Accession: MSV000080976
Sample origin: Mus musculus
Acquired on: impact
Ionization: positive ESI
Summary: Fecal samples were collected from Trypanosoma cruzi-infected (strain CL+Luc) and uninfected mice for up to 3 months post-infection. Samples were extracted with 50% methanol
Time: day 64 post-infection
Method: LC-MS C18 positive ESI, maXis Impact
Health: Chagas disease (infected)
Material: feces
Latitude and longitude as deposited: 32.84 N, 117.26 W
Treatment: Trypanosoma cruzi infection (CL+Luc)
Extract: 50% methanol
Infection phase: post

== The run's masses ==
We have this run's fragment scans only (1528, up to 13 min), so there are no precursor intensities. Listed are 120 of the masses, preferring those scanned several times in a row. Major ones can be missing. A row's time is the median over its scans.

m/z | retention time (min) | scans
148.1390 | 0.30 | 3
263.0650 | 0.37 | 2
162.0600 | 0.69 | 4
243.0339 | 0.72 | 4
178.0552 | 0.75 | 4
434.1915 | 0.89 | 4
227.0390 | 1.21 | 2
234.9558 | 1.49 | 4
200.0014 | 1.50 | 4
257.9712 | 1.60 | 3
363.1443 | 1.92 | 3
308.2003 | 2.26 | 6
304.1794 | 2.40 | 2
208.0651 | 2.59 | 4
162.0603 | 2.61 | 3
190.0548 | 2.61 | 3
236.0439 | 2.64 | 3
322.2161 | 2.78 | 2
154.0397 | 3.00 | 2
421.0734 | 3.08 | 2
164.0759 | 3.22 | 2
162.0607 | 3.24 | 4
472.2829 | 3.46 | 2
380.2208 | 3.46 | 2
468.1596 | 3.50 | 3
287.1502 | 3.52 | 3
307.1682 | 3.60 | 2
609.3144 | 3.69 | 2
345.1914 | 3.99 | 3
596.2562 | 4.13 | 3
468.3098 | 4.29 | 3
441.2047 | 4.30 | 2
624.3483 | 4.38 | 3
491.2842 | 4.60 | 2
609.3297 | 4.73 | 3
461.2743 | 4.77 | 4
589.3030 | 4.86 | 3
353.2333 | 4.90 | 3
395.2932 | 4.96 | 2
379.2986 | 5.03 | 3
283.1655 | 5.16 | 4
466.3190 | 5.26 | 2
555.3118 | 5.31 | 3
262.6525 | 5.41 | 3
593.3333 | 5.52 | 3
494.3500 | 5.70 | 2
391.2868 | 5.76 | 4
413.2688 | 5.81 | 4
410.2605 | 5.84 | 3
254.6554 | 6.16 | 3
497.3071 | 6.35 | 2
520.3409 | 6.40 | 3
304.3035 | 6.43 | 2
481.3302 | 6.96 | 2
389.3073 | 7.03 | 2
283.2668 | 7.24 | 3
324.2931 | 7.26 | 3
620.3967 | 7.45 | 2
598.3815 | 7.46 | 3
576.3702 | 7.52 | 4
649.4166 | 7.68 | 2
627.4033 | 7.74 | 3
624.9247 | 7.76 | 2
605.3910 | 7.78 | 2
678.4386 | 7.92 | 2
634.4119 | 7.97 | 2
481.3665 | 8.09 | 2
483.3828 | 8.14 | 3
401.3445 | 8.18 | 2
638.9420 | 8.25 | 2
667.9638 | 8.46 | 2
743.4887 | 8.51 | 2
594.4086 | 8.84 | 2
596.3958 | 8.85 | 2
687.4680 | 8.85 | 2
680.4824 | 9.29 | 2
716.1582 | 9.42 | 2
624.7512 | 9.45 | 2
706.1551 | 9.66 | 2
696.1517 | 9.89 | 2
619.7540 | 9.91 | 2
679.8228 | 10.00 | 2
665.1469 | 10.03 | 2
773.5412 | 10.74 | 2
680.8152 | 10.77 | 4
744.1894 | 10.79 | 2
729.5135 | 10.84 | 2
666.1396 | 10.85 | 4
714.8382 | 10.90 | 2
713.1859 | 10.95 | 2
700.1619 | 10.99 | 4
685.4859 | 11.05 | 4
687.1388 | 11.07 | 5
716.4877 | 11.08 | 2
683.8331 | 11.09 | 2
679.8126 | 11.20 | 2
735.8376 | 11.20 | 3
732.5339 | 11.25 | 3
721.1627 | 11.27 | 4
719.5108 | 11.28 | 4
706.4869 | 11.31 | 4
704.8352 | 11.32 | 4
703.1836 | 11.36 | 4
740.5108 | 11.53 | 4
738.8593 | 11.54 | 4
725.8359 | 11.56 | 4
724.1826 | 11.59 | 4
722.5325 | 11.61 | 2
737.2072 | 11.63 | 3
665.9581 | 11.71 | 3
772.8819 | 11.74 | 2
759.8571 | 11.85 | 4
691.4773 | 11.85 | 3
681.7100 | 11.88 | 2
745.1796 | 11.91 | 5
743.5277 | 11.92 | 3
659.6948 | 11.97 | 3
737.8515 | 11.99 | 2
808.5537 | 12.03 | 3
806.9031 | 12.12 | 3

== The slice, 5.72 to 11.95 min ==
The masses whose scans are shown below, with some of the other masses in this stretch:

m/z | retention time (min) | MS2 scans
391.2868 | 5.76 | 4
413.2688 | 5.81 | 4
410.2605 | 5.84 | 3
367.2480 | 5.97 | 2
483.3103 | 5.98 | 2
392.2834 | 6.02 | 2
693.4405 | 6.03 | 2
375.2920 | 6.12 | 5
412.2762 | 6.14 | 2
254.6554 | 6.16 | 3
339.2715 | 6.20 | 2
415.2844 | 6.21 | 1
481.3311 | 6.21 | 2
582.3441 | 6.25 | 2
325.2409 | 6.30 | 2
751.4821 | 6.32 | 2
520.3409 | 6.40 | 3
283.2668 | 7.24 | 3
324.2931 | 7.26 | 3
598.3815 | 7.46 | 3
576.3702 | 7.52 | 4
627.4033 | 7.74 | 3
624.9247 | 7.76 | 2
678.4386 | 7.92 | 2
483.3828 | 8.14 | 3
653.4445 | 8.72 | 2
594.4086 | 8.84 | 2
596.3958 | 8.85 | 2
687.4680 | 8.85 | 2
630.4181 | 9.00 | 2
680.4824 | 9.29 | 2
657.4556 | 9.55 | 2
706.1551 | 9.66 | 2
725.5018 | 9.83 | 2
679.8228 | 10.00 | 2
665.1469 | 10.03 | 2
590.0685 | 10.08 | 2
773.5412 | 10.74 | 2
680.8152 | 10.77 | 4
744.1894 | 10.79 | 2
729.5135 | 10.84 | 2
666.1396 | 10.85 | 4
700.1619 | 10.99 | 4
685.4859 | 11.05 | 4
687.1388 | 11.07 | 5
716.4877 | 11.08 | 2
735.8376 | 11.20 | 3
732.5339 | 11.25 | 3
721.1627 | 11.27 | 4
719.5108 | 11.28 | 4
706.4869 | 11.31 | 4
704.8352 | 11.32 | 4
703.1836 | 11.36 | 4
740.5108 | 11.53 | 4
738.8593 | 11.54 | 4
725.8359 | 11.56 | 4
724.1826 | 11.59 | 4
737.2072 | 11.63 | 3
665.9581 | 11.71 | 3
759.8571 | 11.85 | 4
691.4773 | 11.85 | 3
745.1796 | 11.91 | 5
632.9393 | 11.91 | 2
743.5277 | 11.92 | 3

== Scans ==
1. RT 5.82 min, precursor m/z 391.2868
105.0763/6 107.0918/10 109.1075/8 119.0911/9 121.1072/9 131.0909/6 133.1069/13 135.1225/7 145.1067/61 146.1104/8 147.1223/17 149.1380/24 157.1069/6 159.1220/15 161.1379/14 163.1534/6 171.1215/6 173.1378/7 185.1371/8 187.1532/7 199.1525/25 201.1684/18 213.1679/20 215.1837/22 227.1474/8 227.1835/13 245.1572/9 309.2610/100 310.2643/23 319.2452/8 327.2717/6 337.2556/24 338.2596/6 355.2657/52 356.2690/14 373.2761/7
Ion formula C24H39O4+; adduct and structure open. This scan alone may not settle the call. Some main peaks are unassigned, so the spectrum may be mixed.

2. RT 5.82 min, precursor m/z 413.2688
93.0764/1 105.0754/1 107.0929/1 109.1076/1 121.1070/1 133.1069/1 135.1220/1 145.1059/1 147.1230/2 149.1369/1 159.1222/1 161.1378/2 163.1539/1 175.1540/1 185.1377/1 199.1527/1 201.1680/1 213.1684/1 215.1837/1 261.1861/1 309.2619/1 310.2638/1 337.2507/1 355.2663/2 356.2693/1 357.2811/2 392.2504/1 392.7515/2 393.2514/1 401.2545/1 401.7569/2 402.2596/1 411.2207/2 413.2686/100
Tentative composition C24H38NaO4+. This scan alone may not settle the call.

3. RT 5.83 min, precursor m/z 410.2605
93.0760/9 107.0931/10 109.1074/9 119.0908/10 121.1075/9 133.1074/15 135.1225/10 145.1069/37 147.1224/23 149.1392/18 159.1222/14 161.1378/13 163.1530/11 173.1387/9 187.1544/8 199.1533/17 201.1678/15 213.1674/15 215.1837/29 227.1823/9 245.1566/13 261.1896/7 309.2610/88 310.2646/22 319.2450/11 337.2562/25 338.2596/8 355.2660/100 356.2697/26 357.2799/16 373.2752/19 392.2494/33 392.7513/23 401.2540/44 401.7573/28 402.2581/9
Neutral losses: H2O to 392.2494. Fragments with one fitting formula: 149.1392 C5H17N4O+.

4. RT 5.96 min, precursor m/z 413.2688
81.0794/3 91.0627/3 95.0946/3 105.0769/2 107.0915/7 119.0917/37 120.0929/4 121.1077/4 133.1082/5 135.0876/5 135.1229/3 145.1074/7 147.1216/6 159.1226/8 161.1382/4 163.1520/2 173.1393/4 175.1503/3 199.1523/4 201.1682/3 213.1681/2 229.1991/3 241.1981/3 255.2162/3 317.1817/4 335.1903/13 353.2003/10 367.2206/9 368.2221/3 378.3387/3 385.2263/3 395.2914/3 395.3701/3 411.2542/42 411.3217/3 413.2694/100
Likely formula C24H38O4 ([M+Na]+, ion C24H38NaO4+).

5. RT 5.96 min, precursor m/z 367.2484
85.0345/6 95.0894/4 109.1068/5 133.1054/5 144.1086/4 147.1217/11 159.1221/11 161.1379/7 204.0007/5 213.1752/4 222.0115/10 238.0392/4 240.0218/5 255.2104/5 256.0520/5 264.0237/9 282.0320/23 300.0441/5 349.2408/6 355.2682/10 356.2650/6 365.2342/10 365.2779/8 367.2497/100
Tentative composition C21H35O5+. This scan alone may not settle the call.

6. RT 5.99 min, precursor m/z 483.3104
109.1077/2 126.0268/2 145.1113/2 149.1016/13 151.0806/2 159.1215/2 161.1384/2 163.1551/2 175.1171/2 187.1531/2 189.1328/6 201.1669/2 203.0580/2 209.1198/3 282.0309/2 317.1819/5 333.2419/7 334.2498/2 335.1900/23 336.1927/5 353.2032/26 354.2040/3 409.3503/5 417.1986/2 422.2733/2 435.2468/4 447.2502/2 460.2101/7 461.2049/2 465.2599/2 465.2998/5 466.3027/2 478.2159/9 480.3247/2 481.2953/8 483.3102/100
Neutral losses: H2O to 465.2998. Fragments with one fitting formula: 163.1551 C6H19N4O+.

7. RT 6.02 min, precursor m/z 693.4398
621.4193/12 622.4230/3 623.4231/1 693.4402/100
Likely formula C33H66O13 ([M+Na]+, ion C33H66NaO13+). Another ion of the same compound would help confirm this. Estimated probability 0.83.

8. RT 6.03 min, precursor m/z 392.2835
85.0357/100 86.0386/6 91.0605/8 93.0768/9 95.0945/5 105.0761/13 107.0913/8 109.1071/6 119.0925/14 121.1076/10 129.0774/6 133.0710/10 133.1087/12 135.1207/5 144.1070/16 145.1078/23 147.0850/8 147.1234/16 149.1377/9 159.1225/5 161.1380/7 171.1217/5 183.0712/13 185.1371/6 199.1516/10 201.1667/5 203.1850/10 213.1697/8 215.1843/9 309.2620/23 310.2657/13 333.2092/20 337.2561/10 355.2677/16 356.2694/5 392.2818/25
Tentative composition C23H38NO4+. This scan alone may not settle the call.

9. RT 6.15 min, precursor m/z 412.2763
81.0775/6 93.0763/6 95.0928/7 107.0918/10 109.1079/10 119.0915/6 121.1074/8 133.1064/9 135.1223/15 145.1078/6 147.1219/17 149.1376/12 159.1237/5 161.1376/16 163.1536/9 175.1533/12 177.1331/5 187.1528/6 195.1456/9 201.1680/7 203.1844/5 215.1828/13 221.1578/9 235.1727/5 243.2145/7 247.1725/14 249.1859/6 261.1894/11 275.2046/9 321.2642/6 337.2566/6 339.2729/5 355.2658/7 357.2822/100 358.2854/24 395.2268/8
Fragments with one fitting formula: 159.1237 C6H15N4O+, 145.1078 C5H13N4O+.

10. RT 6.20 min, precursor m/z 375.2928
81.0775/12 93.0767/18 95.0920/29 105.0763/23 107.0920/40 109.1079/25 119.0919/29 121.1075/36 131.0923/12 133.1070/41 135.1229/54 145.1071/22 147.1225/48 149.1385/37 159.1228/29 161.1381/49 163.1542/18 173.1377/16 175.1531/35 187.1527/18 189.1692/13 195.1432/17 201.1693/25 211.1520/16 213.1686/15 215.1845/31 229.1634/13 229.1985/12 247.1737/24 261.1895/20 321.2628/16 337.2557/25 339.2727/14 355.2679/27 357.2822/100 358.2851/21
Ion formula C24H39O3+; adduct and structure open. Some main peaks are unassigned, so the spectrum may be mixed.

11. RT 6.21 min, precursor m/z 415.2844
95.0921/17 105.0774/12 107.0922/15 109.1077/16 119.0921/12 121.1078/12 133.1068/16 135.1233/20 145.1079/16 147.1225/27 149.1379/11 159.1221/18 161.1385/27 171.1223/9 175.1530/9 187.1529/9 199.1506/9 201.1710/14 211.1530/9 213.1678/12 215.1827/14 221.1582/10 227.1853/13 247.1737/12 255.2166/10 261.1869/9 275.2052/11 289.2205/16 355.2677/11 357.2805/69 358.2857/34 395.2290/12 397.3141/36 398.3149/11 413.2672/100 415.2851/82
Tentative composition C24H40NaO4+.

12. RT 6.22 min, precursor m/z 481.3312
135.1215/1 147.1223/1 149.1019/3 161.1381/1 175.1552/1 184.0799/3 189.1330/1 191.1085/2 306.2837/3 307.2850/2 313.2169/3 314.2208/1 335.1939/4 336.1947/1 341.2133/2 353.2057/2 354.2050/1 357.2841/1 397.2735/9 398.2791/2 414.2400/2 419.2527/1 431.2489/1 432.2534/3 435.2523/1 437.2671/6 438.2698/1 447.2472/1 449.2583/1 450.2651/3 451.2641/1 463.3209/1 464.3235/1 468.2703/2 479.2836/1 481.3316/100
Neutral losses: H2O to 463.3209.

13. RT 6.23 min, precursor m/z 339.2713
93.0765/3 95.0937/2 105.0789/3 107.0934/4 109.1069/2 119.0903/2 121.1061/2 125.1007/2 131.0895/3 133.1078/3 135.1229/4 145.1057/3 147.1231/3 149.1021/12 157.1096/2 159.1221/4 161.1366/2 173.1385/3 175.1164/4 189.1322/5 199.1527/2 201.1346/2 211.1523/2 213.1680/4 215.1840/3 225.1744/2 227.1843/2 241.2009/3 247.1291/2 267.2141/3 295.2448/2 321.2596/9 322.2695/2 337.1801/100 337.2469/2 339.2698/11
Tentative composition C24H35O+. This scan alone may not settle the call. Some main peaks are unassigned, so the spectrum may be mixed.

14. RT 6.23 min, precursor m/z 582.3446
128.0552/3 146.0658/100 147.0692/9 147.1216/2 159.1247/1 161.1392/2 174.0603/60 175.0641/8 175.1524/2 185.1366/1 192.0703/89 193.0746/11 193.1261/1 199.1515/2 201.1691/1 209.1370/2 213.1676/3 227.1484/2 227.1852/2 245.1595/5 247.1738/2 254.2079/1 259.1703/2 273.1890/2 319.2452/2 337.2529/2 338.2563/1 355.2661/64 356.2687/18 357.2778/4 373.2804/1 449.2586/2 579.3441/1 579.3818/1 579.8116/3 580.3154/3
Ion formula C34H48NO7+; adduct and structure open. This scan alone may not settle the call.

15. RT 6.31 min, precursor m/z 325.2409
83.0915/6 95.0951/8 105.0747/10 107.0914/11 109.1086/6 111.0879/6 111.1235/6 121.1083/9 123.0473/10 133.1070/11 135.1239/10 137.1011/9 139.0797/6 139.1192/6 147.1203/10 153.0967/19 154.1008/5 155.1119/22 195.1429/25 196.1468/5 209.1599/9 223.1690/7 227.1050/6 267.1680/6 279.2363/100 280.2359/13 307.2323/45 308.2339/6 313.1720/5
Tentative composition C19H33O4+. This scan alone may not settle the call.

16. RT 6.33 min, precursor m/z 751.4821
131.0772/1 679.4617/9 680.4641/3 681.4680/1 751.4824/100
Tentative composition C36H72NaO14+. Another ion of the same compound would help confirm this. Estimated probability 0.78.

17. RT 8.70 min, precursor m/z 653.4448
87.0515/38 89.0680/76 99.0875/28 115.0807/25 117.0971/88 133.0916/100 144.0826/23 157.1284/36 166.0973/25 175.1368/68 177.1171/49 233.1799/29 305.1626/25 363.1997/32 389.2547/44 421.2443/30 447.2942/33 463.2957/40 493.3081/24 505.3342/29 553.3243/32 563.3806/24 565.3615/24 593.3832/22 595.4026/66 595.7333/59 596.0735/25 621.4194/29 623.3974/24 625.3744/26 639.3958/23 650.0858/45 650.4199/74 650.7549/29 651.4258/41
Neutral losses: CH4O to 621.4194. Fragments with one fitting formula: 144.0826 C10H10N+.

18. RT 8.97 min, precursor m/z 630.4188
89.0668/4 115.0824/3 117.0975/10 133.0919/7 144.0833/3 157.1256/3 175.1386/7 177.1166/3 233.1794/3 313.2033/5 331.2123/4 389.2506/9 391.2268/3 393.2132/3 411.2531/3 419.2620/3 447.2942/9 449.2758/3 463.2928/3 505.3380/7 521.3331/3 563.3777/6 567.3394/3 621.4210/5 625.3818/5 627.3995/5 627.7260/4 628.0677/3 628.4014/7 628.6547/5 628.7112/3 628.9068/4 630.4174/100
Likely siloxane background ion. This scan alone may not settle the call. Estimated probability 0.93.

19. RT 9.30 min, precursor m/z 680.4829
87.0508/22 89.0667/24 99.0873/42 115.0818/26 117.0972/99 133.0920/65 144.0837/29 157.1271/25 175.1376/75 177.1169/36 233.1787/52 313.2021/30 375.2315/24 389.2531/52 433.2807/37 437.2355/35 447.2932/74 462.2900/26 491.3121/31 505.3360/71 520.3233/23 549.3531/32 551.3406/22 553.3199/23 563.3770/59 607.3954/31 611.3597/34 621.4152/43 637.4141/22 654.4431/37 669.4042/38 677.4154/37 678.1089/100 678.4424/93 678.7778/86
Tentative composition C42H67NO4P+. This spectrum alone may not be enough to confirm it. Some main peaks are unassigned, so the spectrum may be mixed.

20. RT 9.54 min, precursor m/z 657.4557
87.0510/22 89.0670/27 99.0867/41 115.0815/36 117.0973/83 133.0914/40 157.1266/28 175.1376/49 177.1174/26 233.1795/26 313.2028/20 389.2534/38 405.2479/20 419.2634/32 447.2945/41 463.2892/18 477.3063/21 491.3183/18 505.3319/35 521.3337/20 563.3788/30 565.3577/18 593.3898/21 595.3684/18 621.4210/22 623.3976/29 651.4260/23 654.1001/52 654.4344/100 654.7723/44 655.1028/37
Tentative composition C34H66NaO10+. This spectrum alone may not be enough to confirm it. Some main peaks are unassigned, so the spectrum may be mixed.

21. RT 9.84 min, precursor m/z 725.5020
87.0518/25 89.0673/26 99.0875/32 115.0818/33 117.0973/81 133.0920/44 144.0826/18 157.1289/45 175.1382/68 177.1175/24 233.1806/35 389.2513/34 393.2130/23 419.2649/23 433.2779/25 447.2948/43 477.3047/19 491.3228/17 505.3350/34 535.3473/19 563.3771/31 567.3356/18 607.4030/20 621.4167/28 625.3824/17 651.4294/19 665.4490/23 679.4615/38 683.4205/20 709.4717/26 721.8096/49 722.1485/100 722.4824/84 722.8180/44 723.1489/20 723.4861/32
Neutral losses: C2H6O to 679.4615. Fragments with one fitting formula: 144.0826 C10H10N+.

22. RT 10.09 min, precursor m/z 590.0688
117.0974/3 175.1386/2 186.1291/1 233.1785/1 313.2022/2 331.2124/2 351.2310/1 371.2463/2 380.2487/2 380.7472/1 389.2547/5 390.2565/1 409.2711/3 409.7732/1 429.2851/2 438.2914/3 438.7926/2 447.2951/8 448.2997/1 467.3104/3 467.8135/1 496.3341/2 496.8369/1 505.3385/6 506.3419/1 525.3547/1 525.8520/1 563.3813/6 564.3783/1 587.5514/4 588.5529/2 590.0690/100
Likely inorganic or metal-containing ion. This scan alone may not settle the call. Estimated probability 0.78.

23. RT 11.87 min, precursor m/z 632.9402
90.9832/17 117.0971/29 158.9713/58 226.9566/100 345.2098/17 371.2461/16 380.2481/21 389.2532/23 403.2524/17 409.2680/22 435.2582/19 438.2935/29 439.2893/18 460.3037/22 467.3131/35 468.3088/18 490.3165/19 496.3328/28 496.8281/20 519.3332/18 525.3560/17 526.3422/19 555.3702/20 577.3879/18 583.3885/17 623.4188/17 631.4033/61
Likely inorganic or metal-containing ion. This scan alone may not settle the call. Estimated probability 0.76.

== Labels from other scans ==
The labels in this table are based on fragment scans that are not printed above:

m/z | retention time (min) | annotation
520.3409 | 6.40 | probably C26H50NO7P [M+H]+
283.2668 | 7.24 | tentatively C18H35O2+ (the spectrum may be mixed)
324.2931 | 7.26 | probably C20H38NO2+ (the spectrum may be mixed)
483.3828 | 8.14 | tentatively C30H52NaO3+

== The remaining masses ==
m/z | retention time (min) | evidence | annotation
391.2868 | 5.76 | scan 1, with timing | probably [M+H]+ of the molecule that gives 413.2688 (C24H38O4)
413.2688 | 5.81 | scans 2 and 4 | probably C24H38O4 [M+Na]+
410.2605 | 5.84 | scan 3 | unknown
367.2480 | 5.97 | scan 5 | tentatively C21H35O5+
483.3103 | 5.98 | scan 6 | unknown
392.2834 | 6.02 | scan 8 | tentatively C23H38NO4+
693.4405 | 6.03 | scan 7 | probably C33H66O13 [M+Na]+
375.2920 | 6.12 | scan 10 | probably C24H39O3+ (the spectrum may be mixed)
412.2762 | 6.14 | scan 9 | unknown
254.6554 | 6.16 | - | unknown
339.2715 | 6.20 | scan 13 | tentatively C24H35O+ (the spectrum may be mixed)
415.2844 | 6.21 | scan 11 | tentatively C24H40NaO4+
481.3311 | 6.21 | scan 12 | unknown
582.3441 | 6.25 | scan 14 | probably C34H48NO7+
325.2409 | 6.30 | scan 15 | tentatively C19H33O4+
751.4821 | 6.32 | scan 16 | tentatively C36H72NaO14+
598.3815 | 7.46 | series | probably an ethoxylated polymer, in a series with steps of C2H4O
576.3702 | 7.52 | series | probably an ethoxylated polymer, in a series with steps of C2H4O
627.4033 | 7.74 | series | probably an ethoxylated polymer, in a series with steps of C2H4O
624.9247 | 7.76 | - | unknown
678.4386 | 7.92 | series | probably an ethoxylated polymer, in a series with steps of C2H4O
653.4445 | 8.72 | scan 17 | unknown
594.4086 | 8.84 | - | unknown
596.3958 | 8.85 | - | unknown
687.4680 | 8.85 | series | probably an ethoxylated polymer, in a series with steps of C2H4O
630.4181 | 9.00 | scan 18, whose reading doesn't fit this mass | unknown
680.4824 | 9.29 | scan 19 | tentatively C42H67NO4P+ (the spectrum may be mixed), in a PEG-type series, so probably a contaminant
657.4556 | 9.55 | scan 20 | tentatively C34H66NaO10+ (the spectrum may be mixed), in a PEG-type series, so probably a contaminant
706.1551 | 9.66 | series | probably an ethoxylated polymer, in a series with steps of C2H4O
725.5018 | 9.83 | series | probably an ethoxylated polymer, in a series with steps of C2H4O
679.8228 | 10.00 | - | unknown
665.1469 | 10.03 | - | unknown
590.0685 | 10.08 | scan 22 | probably an inorganic or metal-containing ion
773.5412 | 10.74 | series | probably an ethoxylated polymer, in a series with steps of C2H4O
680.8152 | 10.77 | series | probably an ethoxylated polymer, in a series with steps of C2H4O
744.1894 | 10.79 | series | probably an ethoxylated polymer, in a series with steps of C2H4O
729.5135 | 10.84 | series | probably an ethoxylated polymer, in a series with steps of C2H4O
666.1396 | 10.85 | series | probably an ethoxylated polymer, in a series with steps of C2H4O
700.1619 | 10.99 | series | probably an ethoxylated polymer, in a series with steps of C2H4O
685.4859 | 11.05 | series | probably an ethoxylated polymer, in a series with steps of C2H4O
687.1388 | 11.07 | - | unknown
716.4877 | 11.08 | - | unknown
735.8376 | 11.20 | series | probably an ethoxylated polymer, in a series with steps of C2H4O
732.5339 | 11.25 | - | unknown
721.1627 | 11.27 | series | probably an ethoxylated polymer, in a series with steps of C2H4O
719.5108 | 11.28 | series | probably an ethoxylated polymer, in a series with steps of C2H4O
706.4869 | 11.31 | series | probably an ethoxylated polymer, in a series with steps of C2H4O
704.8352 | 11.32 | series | probably an ethoxylated polymer, in a series with steps of C2H4O
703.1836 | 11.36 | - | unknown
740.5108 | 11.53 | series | probably an ethoxylated polymer, in a series with steps of C2H4O
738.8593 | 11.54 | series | probably an ethoxylated polymer, in a series with steps of C2H4O
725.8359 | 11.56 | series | probably an ethoxylated polymer, in a series with steps of C2H4O
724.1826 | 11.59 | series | probably an ethoxylated polymer, in a series with steps of C2H4O
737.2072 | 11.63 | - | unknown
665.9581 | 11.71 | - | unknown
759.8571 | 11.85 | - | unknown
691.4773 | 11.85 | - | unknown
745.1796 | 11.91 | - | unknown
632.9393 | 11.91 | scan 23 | probably an inorganic or metal-containing ion
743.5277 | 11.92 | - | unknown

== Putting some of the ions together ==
- At 5.81 min, 2 masses probably come from one molecule, C24H38O4: 413.2688 [M+Na]+ and 391.2868 [M+H]+.